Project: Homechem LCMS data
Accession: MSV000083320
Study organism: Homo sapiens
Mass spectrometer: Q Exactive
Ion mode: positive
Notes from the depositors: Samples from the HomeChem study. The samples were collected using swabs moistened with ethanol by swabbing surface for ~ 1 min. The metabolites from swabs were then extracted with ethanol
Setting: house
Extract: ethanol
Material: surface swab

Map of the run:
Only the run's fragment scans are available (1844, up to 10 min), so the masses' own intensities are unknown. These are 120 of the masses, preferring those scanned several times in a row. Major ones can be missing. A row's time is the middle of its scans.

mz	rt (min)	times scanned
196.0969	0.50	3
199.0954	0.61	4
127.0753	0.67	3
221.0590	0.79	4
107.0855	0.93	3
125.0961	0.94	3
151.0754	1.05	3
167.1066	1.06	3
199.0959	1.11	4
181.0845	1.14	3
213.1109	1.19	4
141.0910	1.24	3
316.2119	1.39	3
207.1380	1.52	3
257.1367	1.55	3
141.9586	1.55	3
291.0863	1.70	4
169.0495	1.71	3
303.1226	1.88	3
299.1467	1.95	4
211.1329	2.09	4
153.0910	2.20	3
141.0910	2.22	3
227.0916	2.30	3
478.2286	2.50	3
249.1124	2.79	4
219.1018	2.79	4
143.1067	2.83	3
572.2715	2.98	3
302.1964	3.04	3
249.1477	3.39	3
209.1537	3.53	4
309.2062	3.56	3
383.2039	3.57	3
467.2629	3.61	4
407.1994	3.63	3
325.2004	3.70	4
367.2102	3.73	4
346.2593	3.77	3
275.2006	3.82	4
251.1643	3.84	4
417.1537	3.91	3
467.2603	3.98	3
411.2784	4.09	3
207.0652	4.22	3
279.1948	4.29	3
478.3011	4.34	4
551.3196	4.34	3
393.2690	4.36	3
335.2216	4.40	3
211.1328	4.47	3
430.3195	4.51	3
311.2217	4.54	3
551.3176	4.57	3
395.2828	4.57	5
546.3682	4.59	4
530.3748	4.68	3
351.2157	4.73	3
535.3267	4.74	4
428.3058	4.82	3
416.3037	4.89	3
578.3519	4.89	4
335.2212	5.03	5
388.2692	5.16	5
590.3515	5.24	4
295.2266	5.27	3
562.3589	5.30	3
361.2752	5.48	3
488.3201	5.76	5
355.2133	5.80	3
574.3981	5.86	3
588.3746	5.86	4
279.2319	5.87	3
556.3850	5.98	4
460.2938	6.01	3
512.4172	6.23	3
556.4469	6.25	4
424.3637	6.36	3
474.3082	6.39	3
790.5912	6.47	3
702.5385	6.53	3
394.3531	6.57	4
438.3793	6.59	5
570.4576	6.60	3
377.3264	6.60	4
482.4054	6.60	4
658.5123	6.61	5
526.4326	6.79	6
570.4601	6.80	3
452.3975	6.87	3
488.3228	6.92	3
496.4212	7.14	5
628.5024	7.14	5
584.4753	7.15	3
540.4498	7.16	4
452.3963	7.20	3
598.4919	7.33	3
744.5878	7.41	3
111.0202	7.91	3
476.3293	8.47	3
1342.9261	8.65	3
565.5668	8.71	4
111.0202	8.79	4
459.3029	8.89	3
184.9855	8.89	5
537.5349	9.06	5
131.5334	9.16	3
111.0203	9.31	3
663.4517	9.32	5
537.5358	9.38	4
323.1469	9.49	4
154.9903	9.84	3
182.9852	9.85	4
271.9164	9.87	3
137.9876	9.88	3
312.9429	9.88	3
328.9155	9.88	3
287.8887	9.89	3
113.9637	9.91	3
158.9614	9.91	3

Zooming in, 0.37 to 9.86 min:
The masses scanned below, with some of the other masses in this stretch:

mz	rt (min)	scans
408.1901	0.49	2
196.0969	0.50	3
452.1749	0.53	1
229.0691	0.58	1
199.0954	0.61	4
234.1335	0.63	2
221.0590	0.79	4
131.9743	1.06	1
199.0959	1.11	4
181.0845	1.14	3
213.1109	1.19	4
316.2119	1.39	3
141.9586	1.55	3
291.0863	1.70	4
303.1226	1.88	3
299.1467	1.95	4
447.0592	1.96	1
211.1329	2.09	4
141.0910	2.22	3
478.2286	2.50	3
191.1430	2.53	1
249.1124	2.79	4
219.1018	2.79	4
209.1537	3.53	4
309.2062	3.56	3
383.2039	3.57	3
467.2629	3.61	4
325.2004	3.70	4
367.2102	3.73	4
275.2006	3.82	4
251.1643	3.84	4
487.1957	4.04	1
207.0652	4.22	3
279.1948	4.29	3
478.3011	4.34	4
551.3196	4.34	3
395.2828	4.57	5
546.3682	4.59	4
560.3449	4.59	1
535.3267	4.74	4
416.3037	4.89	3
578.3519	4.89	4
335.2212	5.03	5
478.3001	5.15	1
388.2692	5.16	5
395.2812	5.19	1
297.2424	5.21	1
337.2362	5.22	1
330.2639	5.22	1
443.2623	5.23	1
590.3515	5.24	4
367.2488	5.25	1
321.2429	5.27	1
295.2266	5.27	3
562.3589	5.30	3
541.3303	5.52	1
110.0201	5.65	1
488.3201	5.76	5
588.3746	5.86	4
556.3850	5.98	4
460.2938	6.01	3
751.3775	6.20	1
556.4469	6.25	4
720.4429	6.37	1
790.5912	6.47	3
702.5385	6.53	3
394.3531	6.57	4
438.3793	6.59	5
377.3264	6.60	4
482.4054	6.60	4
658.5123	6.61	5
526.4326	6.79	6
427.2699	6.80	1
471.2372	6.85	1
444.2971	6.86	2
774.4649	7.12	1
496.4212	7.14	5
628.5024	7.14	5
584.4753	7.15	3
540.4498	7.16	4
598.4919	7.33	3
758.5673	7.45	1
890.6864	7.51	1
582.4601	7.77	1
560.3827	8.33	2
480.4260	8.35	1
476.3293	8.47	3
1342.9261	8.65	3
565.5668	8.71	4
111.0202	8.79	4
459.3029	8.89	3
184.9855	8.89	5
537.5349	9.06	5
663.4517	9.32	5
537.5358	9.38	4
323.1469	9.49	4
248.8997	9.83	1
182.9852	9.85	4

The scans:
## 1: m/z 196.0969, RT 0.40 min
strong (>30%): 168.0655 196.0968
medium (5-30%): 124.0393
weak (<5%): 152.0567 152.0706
C10H14NO3+; most likely C10H14NO3 as [M]+. No structure assigned.
Annotated peaks:
- 124.0393 C6H6NO2+
- 168.0655 C8H10NO3+
- 196.0968 precursor
Ranked candidates for C10H14NO3 [M]+:
- CCOC(=O)c1ccc[n+](CCO)c1 (in silico) 0.17
- CCOC(=O)c1cc[n+](CCO)cc1 (in silico) 0.04
- none of these 0.79

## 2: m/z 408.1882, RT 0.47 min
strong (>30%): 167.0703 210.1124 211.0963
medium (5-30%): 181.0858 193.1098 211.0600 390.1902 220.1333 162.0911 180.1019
Best ion formula, uncertain: C17H30NO10+. This scan alone may not settle the call.
Annotated peaks:
- 162.0911 C10H12NO+
- 167.0703 C9H11O3+
- 180.1019 C10H14NO2+
- 181.0858 C10H13O3+
- 193.1098 C11H15NO2+•
- 210.1124 C11H16NO3+
- 211.0600 C10H11O5+
- 211.0963 C11H15O4+
- 220.1333 C13H18NO2+

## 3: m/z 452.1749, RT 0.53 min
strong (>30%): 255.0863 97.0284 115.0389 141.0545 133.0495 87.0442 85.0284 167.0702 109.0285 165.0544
[M+NH4]+ of C18H26O12; a weak lead is COc1cc(OC2OC(COC3OCC(O)(CO)C3O)C(O)C(O)C2O)ccc1O or something close to it.
Annotated peaks:
- 85.0284 C4H5O2+
- 87.0442 C4H7O2+
- 97.0284 C5H5O2+
- 109.0285 C6H5O2+
- 115.0389 C5H7O3+
- 133.0495 C5H9O4+
- 141.0545 C7H9O3+
- 165.0544 C9H9O3+
- 167.0702 C9H11O3+
- 255.0863 C12H15O6+
Ranked candidates for C18H26O12 [M+NH4]+:
- COc1cc(OC2OC(COC3OCC(O)(CO)C3O)C(O)C(O)C2O)ccc1O 0.32
- COc1cc(OC2OC(CO)C(O)C(O)C2OC2OCC(O)(CO)C2O)ccc1O 0.05
- none of these 0.63

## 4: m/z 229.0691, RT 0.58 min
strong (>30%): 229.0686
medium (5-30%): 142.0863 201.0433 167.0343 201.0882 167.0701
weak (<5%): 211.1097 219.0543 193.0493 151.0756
Low-mass fragments fit 151.0756 C9H11O2+. No formula scored well. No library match.

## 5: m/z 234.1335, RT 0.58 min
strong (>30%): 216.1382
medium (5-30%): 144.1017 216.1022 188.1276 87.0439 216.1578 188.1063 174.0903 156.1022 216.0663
Ion formula C10H20NO5+; adduct and structure open. This scan alone may not settle the call.

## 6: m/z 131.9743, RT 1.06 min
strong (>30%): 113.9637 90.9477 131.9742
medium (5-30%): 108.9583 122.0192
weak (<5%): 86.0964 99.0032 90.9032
Reads as inorganic or metal-containing ion.

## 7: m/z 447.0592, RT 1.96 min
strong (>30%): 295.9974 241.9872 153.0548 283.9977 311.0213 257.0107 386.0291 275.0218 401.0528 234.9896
Losses from the precursor: CH2O2 to 401.0528. Low-mass fragments fit 153.0548 C8H9O3+. Ranked ion formulas (unconfirmed): C20H16ClN2O8+ 0.34. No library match.

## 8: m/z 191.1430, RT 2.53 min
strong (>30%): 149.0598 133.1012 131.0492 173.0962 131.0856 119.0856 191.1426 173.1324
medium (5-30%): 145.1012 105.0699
Ion formula C13H19O+; adduct and structure open.
Annotated peaks:
- 105.0699 C8H9+
- 119.0856 C9H11+
- 131.0856 C10H11+
- 133.1012 C10H13+
- 145.1012 C11H13+
- 173.1324 C13H17+
- 191.1426 precursor
Ranked candidates for C13H18O [M+H]+:
- 4-[(E)-but-2-enylidene]-3,5,5-trimethylcyclohex-2-en-1-one, CC=CC=C1C(C)=CC(=O)CC1(C)C 0.12
- 4-(6,6-dimethyl-2-bicyclo[3.1.1]hept-2-enyl)but-3-en-2-one, CC(=O)C=CC1=CCC2CC1C2(C)C 0.08
- none of these 0.80

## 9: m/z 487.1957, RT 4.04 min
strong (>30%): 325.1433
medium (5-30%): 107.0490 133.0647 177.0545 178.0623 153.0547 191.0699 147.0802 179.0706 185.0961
Losses from the precursor: C6H10O5 to 325.1433. Ranked ion formulas (unconfirmed): C26H31O9+ 0.83. Under C26H31O9+: assigned product ions: 325.1433 C20H21O4+, 191.0699 C11H11O3+, 185.0961 C13H13O+, 179.0706 C10H11O3+, 177.0545 C10H9O3+, 153.0547 C8H9O3+, 147.0802 C10H11O+, 133.0647 C9H9O+, 107.0490 C7H7O+. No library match.

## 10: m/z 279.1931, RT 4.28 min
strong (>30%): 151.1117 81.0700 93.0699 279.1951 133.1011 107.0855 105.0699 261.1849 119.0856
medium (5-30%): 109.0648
Low-mass fragments fit 81.0700 C6H9+. No formula scored well. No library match.

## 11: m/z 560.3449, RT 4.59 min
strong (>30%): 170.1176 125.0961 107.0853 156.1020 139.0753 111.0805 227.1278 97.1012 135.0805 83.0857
Low-mass fragments fit 170.1176 C9H16NO2+, 156.1020 C8H14NO2+, 125.0961 C8H13O+, 111.0805 C7H11O+, 107.0853 C8H11+, 97.1012 C7H13+, 83.0857 C6H11+. Ranked ion formulas (unconfirmed): C28H50NO10+ 0.13. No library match.

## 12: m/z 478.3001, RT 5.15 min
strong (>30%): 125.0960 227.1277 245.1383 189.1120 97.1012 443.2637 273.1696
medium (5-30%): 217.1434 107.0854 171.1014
C23H44NO9+; most likely C23H40O9 as [M+NH4]+. No structure assigned.
Annotated peaks:
- 97.1012 C7H13+
- 107.0854 C8H11+
- 125.0960 C8H13O+
- 171.1014 C9H15O3+
- 189.1120 C9H17O4+
- 217.1434 C11H21O4+
- 227.1277 C12H19O4+
- 245.1383 C12H21O5+
- 273.1696 C14H25O5+
- 443.2637 C23H39O8+
Ranked candidates for C23H40O9 [M+NH4]+:
- CCOC(=O)CCCCCCCC(=O)OCC(O)COC(=O)CCCCCCCC(=O)O (in silico) 0.08
- CCOC(=O)CCCCCCCC(=O)OCC(CO)OC(=O)CCCCCCCC(=O)O (in silico) 0.06
- CCOC(=O)CCCCCCCC(=O)OC(CO)COC(=O)CCCCCCCC(=O)O (in silico) 0.03
- none of these 0.83

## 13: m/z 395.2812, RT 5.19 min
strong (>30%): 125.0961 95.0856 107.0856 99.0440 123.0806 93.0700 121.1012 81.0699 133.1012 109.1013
Ion formula C23H39O5+; adduct and structure open.
Annotated peaks:
- 81.0699 C6H9+
- 93.0700 C7H9+
- 95.0856 C7H11+
- 99.0440 C5H7O2+
- 107.0856 C8H11+
- 109.1013 C8H13+
- 121.1012 C9H13+
- 125.0961 C8H13O+
- 133.1012 C10H13+

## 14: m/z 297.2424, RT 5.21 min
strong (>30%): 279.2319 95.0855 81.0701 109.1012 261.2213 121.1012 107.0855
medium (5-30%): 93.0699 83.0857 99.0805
Ion formula C18H33O3+; adduct and structure open.
Annotated peaks:
- 81.0701 C6H9+
- 83.0857 C6H11+
- 93.0699 C7H9+
- 95.0855 C7H11+
- 99.0805 C6H11O+
- 107.0855 C8H11+
- 109.1012 C8H13+
- 121.1012 C9H13+
- 261.2213 C18H29O+
- 279.2319 C18H31O2+

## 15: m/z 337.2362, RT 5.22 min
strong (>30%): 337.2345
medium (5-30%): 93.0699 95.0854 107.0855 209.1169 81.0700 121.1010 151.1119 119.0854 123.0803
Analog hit: FA 18:3;O2 | [M+H-H2O]+ | delta +44.0262 | +C2H4O. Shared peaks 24, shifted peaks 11. Ion formula C20H33O4+. Treat the relationship as a lead only.
Annotated peaks:
- 81.0700 C6H9+
- 93.0699 C7H9+
- 95.0854 C7H11+
- 107.0855 C8H11+
- 119.0854 C9H11+
- 121.1010 C9H13+
- 151.1119 C10H15O+
- 337.2345 precursor

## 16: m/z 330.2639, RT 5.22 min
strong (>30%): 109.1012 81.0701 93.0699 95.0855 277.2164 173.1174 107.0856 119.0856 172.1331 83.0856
Ion formula C18H36NO4+; adduct and structure open.
Annotated peaks:
- 81.0701 C6H9+
- 83.0856 C6H11+
- 93.0699 C7H9+
- 95.0855 C7H11+
- 107.0856 C8H11+
- 109.1012 C8H13+
- 119.0856 C9H11+
- 172.1331 C9H18NO2+
- 173.1174 C9H17O3+
- 277.2164 C18H29O2+

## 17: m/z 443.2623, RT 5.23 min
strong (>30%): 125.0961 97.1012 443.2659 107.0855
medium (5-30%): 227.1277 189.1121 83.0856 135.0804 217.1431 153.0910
Comes out with scan 12, and together they fit one molecule, C23H40O9, as [M+NH4]+ there and [M+H-H2O]+ here. So this ion is probably C23H39O8+.
Annotated peaks:
- 83.0856 C6H11+
- 97.1012 C7H13+
- 107.0855 C8H11+
- 125.0961 C8H13O+
- 153.0910 C9H13O2+
- 189.1121 C9H17O4+
- 217.1431 C11H21O4+
- 227.1277 C12H19O4+
- 443.2659 precursor

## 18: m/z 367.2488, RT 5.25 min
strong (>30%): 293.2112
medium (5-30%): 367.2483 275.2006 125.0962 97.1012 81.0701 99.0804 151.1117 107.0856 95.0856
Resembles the [M+H-H2O]+ spectrum of FA 18:2;O3 (m/z 311.2217); the precursor differs by +C3H4O. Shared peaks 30, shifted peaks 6. That gives C21H35O5+. Treat the relationship as a lead only.
Annotated peaks:
- 81.0701 C6H9+
- 95.0856 C7H11+
- 97.1012 C7H13+
- 107.0856 C8H11+
- 125.0962 C8H13O+
- 151.1117 C10H15O+
- 275.2006 C18H27O2+
- 293.2112 C18H29O3+
- 367.2483 precursor

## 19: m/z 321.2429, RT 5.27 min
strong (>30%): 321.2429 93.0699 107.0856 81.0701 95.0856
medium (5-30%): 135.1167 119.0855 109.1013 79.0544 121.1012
Ion formula C20H33O3+; adduct and structure open.
Annotated peaks:
- 79.0544 C6H7+
- 81.0701 C6H9+
- 93.0699 C7H9+
- 95.0856 C7H11+
- 107.0856 C8H11+
- 109.1013 C8H13+
- 119.0855 C9H11+
- 121.1012 C9H13+
- 135.1167 C10H15+
- 321.2429 precursor

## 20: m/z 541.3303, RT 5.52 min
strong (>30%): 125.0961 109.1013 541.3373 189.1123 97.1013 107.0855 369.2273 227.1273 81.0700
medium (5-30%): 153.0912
Low-mass fragments fit 153.0912 C9H13O2+, 125.0961 C8H13O+, 109.1013 C8H13+, 107.0855 C8H11+, 97.1013 C7H13+, 81.0700 C6H9+. Ranked ion formulas (unconfirmed): C29H50O7P+ 0.10. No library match.

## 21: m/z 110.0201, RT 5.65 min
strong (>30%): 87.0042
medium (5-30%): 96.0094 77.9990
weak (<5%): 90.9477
Reads as inorganic or metal-containing ion.

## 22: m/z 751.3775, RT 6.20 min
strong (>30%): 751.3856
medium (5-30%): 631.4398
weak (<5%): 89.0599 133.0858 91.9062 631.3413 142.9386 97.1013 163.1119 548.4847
Low-mass fragments fit 163.1119 C11H15O+, 133.0858 C6H13O3+, 97.1013 C7H13+, 89.0599 C4H9O2+. Commonly read as 89.0599 (polyethylene glycol unit), though other structures fit. No formula scored well. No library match.

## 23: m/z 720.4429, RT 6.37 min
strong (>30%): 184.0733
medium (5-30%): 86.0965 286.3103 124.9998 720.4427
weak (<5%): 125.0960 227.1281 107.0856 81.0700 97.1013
Likely the lipid PC 28:3;O3 (C36H66NO11P, [M+H]+).
Annotated peaks:
- 86.0965 C5H12N+
- 124.9998 C2H6O4P+
- 184.0733 C5H15NO4P+
- 286.3103 C18H40NO+
- 720.4427 precursor

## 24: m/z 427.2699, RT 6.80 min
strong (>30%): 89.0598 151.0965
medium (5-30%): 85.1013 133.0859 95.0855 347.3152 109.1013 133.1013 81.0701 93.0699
Low-mass fragments fit 151.0965 C6H15O4+, 133.1013 C10H13+, 133.0859 C6H13O3+, 109.1013 C8H13+, 95.0855 C7H11+, 93.0699 C7H9+, 89.0598 C4H9O2+, 85.1013 C6H13+, 81.0701 C6H9+. Commonly read as 133.0859 (polyethylene glycol unit), 89.0598 (polyethylene glycol unit), though other structures fit. Ranked ion formulas (unconfirmed): C23H39O7+ 0.42. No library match.

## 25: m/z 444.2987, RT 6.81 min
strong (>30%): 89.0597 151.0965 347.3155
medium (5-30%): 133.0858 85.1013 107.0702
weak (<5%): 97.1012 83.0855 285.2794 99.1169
Likely 2-[2-(2-tetradecoxyethoxy)ethoxy]ethyl hydrogen sulfate, CCCCCCCCCCCCCCOCCOCCOCCOS(=O)(=O)O or a close isomer (C20H42O7S, [M+NH4]+).
Annotated peaks:
- 85.1013 C6H13+
- 89.0597 C4H9O2+
- 107.0702 C4H11O3+
- 133.0858 C6H13O3+
- 151.0965 C6H15O4+
- 347.3155 C20H43O4+

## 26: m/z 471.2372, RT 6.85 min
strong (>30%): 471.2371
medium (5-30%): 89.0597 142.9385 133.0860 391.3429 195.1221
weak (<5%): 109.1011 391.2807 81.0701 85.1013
Losses from the precursor: SO3 to 391.2807. Low-mass fragments fit 133.0860 C6H13O3+, 109.1011 C8H13+, 89.0597 C4H9O2+, 85.1013 C6H13+, 81.0701 C6H9+. Commonly read as 133.0860 (polyethylene glycol unit), 89.0597 (polyethylene glycol unit), though other structures fit. No formula scored well. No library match.

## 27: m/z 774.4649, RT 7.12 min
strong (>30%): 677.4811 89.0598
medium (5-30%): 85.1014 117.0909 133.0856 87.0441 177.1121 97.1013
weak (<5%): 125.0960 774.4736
Best ion formula, uncertain: C34H73NNaO14S+. This ion alone may not settle the call.
Annotated peaks:
- 85.1014 C6H13+
- 87.0441 C4H7O2+
- 89.0598 C4H9O2+
- 97.1013 C7H13+
- 117.0909 C6H13O2+
- 133.0856 C6H13O3+
- 177.1121 C8H17O4+
- 677.4811 C34H70NaO11+
- 774.4736 precursor

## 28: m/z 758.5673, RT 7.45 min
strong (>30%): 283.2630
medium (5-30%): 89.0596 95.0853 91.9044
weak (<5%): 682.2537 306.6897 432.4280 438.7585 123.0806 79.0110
Low-mass fragments fit 95.0853 C7H11+, 89.0596 C4H9O2+. No formula scored well. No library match.

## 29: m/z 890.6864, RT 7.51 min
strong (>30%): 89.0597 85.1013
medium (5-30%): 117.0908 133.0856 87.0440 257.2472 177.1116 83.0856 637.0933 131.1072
Low-mass fragments fit 133.0856 C6H13O3+, 131.1072 C7H15O2+, 117.0908 C6H13O2+, 89.0597 C4H9O2+, 87.0440 C4H7O2+, 85.1013 C6H13+, 83.0856 C6H11+. Commonly read as 133.0856 (polyethylene glycol unit), 89.0597 (polyethylene glycol unit), though other structures fit. No formula scored well. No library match.

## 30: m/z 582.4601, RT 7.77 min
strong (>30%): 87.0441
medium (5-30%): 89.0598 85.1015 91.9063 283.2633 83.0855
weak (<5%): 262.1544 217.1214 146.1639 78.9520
Low-mass fragments fit 89.0598 C4H9O2+, 87.0441 C4H7O2+, 85.1015 C6H13+, 83.0855 C6H11+. Commonly read as 89.0598 (polyethylene glycol unit), though other structures fit. No formula scored well. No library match.

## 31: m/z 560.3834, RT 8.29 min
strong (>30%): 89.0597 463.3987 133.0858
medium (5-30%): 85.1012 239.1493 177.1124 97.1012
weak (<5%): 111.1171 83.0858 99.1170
[M+NH4]+ of C26H54O9S; a weak lead is CCCCCCCCCCCCCCCCOCCOCCOCCOCCOCCOS(=O)(=O)O or something close to it.
Annotated peaks:
- 85.1012 C6H13+
- 89.0597 C4H9O2+
- 97.1012 C7H13+
- 133.0858 C6H13O3+
- 177.1124 C8H17O4+
- 239.1493 C10H23O6+
- 463.3987 C26H55O6+

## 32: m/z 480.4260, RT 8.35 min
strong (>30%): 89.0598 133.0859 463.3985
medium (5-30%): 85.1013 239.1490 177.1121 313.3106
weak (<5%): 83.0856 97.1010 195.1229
[M+NH4]+ of C26H54O6; a weak lead is 2-[2-[2-[2-(2-hexadecoxyethoxy)ethoxy]ethoxy]ethoxy]ethanol, CCCCCCCCCCCCCCCCOCCOCCOCCOCCOCCO or something close to it.
Annotated peaks:
- 83.0856 C6H11+
- 85.1013 C6H13+
- 97.1010 C7H13+
- 195.1229 C8H19O5+
- 239.1490 C10H23O6+
- 463.3985 C26H55O6+

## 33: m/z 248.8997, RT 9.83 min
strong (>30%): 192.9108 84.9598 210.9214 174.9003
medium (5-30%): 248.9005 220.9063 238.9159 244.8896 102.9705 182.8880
Reads as inorganic or metal-containing ion.

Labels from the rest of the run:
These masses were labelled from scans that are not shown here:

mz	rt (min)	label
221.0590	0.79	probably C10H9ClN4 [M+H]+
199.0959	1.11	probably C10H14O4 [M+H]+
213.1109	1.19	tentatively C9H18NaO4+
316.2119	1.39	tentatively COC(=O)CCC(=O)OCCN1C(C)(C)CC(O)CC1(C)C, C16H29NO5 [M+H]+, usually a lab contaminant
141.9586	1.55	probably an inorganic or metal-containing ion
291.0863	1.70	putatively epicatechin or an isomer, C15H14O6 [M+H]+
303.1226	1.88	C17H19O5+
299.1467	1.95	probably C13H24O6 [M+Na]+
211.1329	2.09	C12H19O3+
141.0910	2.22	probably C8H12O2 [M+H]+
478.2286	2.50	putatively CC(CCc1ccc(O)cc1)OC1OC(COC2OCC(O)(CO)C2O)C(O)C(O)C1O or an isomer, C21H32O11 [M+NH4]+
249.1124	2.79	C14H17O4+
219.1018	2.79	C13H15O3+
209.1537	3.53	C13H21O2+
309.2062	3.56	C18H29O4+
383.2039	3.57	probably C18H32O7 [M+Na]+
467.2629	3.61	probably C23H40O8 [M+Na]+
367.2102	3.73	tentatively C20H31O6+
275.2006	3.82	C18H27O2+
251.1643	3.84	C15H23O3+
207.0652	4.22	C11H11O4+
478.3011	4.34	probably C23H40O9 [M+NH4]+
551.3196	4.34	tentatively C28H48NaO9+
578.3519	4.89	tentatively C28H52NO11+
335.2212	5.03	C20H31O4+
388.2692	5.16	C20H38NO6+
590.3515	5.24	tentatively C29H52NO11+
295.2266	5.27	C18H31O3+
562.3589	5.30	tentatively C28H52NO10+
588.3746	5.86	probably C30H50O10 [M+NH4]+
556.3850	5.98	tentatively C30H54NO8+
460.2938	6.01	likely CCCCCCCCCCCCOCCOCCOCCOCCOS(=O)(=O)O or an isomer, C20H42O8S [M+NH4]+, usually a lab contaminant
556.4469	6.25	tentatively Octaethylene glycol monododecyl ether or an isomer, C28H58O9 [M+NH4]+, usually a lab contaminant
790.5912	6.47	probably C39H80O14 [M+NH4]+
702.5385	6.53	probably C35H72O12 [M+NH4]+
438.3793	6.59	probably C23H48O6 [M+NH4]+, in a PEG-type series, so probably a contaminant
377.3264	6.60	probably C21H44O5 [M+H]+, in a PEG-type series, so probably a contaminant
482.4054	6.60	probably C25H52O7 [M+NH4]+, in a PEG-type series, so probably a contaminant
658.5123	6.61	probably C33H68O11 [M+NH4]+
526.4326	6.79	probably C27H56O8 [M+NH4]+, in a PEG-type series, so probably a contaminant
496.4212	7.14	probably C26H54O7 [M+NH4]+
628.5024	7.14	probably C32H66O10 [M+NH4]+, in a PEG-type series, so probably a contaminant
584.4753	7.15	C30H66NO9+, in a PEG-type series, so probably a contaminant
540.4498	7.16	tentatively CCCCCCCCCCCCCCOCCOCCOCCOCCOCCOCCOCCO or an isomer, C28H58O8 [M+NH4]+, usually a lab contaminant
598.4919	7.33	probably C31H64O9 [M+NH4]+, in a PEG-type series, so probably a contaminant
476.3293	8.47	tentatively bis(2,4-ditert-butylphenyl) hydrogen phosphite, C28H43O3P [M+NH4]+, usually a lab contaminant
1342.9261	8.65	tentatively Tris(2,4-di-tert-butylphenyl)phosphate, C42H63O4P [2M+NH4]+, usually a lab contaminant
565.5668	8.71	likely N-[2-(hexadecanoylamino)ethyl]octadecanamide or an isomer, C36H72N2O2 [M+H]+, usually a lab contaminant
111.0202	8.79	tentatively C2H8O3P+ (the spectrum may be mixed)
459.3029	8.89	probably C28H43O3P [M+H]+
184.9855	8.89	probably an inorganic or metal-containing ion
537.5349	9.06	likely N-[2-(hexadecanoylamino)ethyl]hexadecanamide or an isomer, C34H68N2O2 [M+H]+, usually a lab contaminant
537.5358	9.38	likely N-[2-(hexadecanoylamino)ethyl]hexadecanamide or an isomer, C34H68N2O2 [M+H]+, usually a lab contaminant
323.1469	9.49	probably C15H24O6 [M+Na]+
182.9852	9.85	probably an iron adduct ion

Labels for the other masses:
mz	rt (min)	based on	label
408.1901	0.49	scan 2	tentatively C17H30NO10+
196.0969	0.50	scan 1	probably C10H14NO3 [M]+
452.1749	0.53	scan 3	tentatively COc1cc(OC2OC(COC3OCC(O)(CO)C3O)C(O)C(O)C2O)ccc1O or an isomer, C18H26O12 [M+NH4]+
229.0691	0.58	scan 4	unassigned
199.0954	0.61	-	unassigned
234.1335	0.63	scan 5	probably C10H20NO5+
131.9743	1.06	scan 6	probably an inorganic or metal-containing ion
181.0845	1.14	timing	probably [M+H-H2O]+ of the molecule that gives 199.0959 (C10H14O4)
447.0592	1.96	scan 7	unassigned
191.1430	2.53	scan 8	C13H19O+
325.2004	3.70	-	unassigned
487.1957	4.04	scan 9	unassigned
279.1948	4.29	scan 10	unassigned
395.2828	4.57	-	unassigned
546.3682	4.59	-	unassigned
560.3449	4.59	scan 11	unassigned
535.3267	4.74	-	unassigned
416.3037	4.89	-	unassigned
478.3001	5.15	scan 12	probably C23H40O9 [M+NH4]+
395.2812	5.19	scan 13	C23H39O5+
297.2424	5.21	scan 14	C18H33O3+
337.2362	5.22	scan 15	C20H33O4+
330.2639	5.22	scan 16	C18H36NO4+
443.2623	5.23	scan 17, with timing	probably [M+H-H2O]+ of the molecule that gives 478.3001 (C23H40O9)
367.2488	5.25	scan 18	C21H35O5+
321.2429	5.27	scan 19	C20H33O3+
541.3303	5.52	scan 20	unassigned
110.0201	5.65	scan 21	probably an inorganic or metal-containing ion
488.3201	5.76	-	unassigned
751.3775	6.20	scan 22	unassigned
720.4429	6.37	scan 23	likely PC 28:3;O3, C36H66NO11P [M+H]+
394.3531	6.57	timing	probably [M+NH4]+ of the molecule that gives 377.3264 (C21H44O5), in a PEG-type series, so probably a contaminant
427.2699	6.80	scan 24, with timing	probably [M+H]+ of the molecule that gives 444.2971 (C20H42O7S), usually a lab contaminant
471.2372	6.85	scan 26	unassigned
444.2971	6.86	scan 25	likely 2-[2-(2-tetradecoxyethoxy)ethoxy]ethyl hydrogen sulfate or an isomer, C20H42O7S [M+NH4]+, usually a lab contaminant
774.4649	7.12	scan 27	tentatively C34H73NNaO14S+
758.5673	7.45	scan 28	unassigned
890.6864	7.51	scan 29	unassigned
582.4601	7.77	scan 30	unassigned
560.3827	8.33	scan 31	tentatively CCCCCCCCCCCCCCCCOCCOCCOCCOCCOCCOS(=O)(=O)O or an isomer, C26H54O9S [M+NH4]+, usually a lab contaminant
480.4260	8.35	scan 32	tentatively 2-[2-[2-[2-(2-hexadecoxyethoxy)ethoxy]ethoxy]ethoxy]ethanol or an isomer, C26H54O6 [M+NH4]+, usually a lab contaminant
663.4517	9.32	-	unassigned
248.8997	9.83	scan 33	probably an inorganic or metal-containing ion

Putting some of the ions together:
- At 1.11 min, 2 masses probably come from one molecule, C10H14O4: 199.0959 [M+H]+ and 181.0845 [M+H-H2O]+.
- At 5.15 min, 2 masses probably come from one molecule, C23H40O9: 478.3001 [M+NH4]+ and 443.2623 [M+H-H2O]+.
- At 6.60 min, 2 masses probably come from one molecule, C21H44O5, in a PEG-type series, so probably a contaminant: 377.3264 [M+H]+ and 394.3531 [M+NH4]+.
- At 6.86 min, 2 masses probably come from one molecule, likely 2-[2-(2-tetradecoxyethoxy)ethoxy]ethyl hydrogen sulfate or an isomer (C20H42O7S), usually a lab contaminant: 444.2971 [M+NH4]+ and 427.2699 [M+H]+.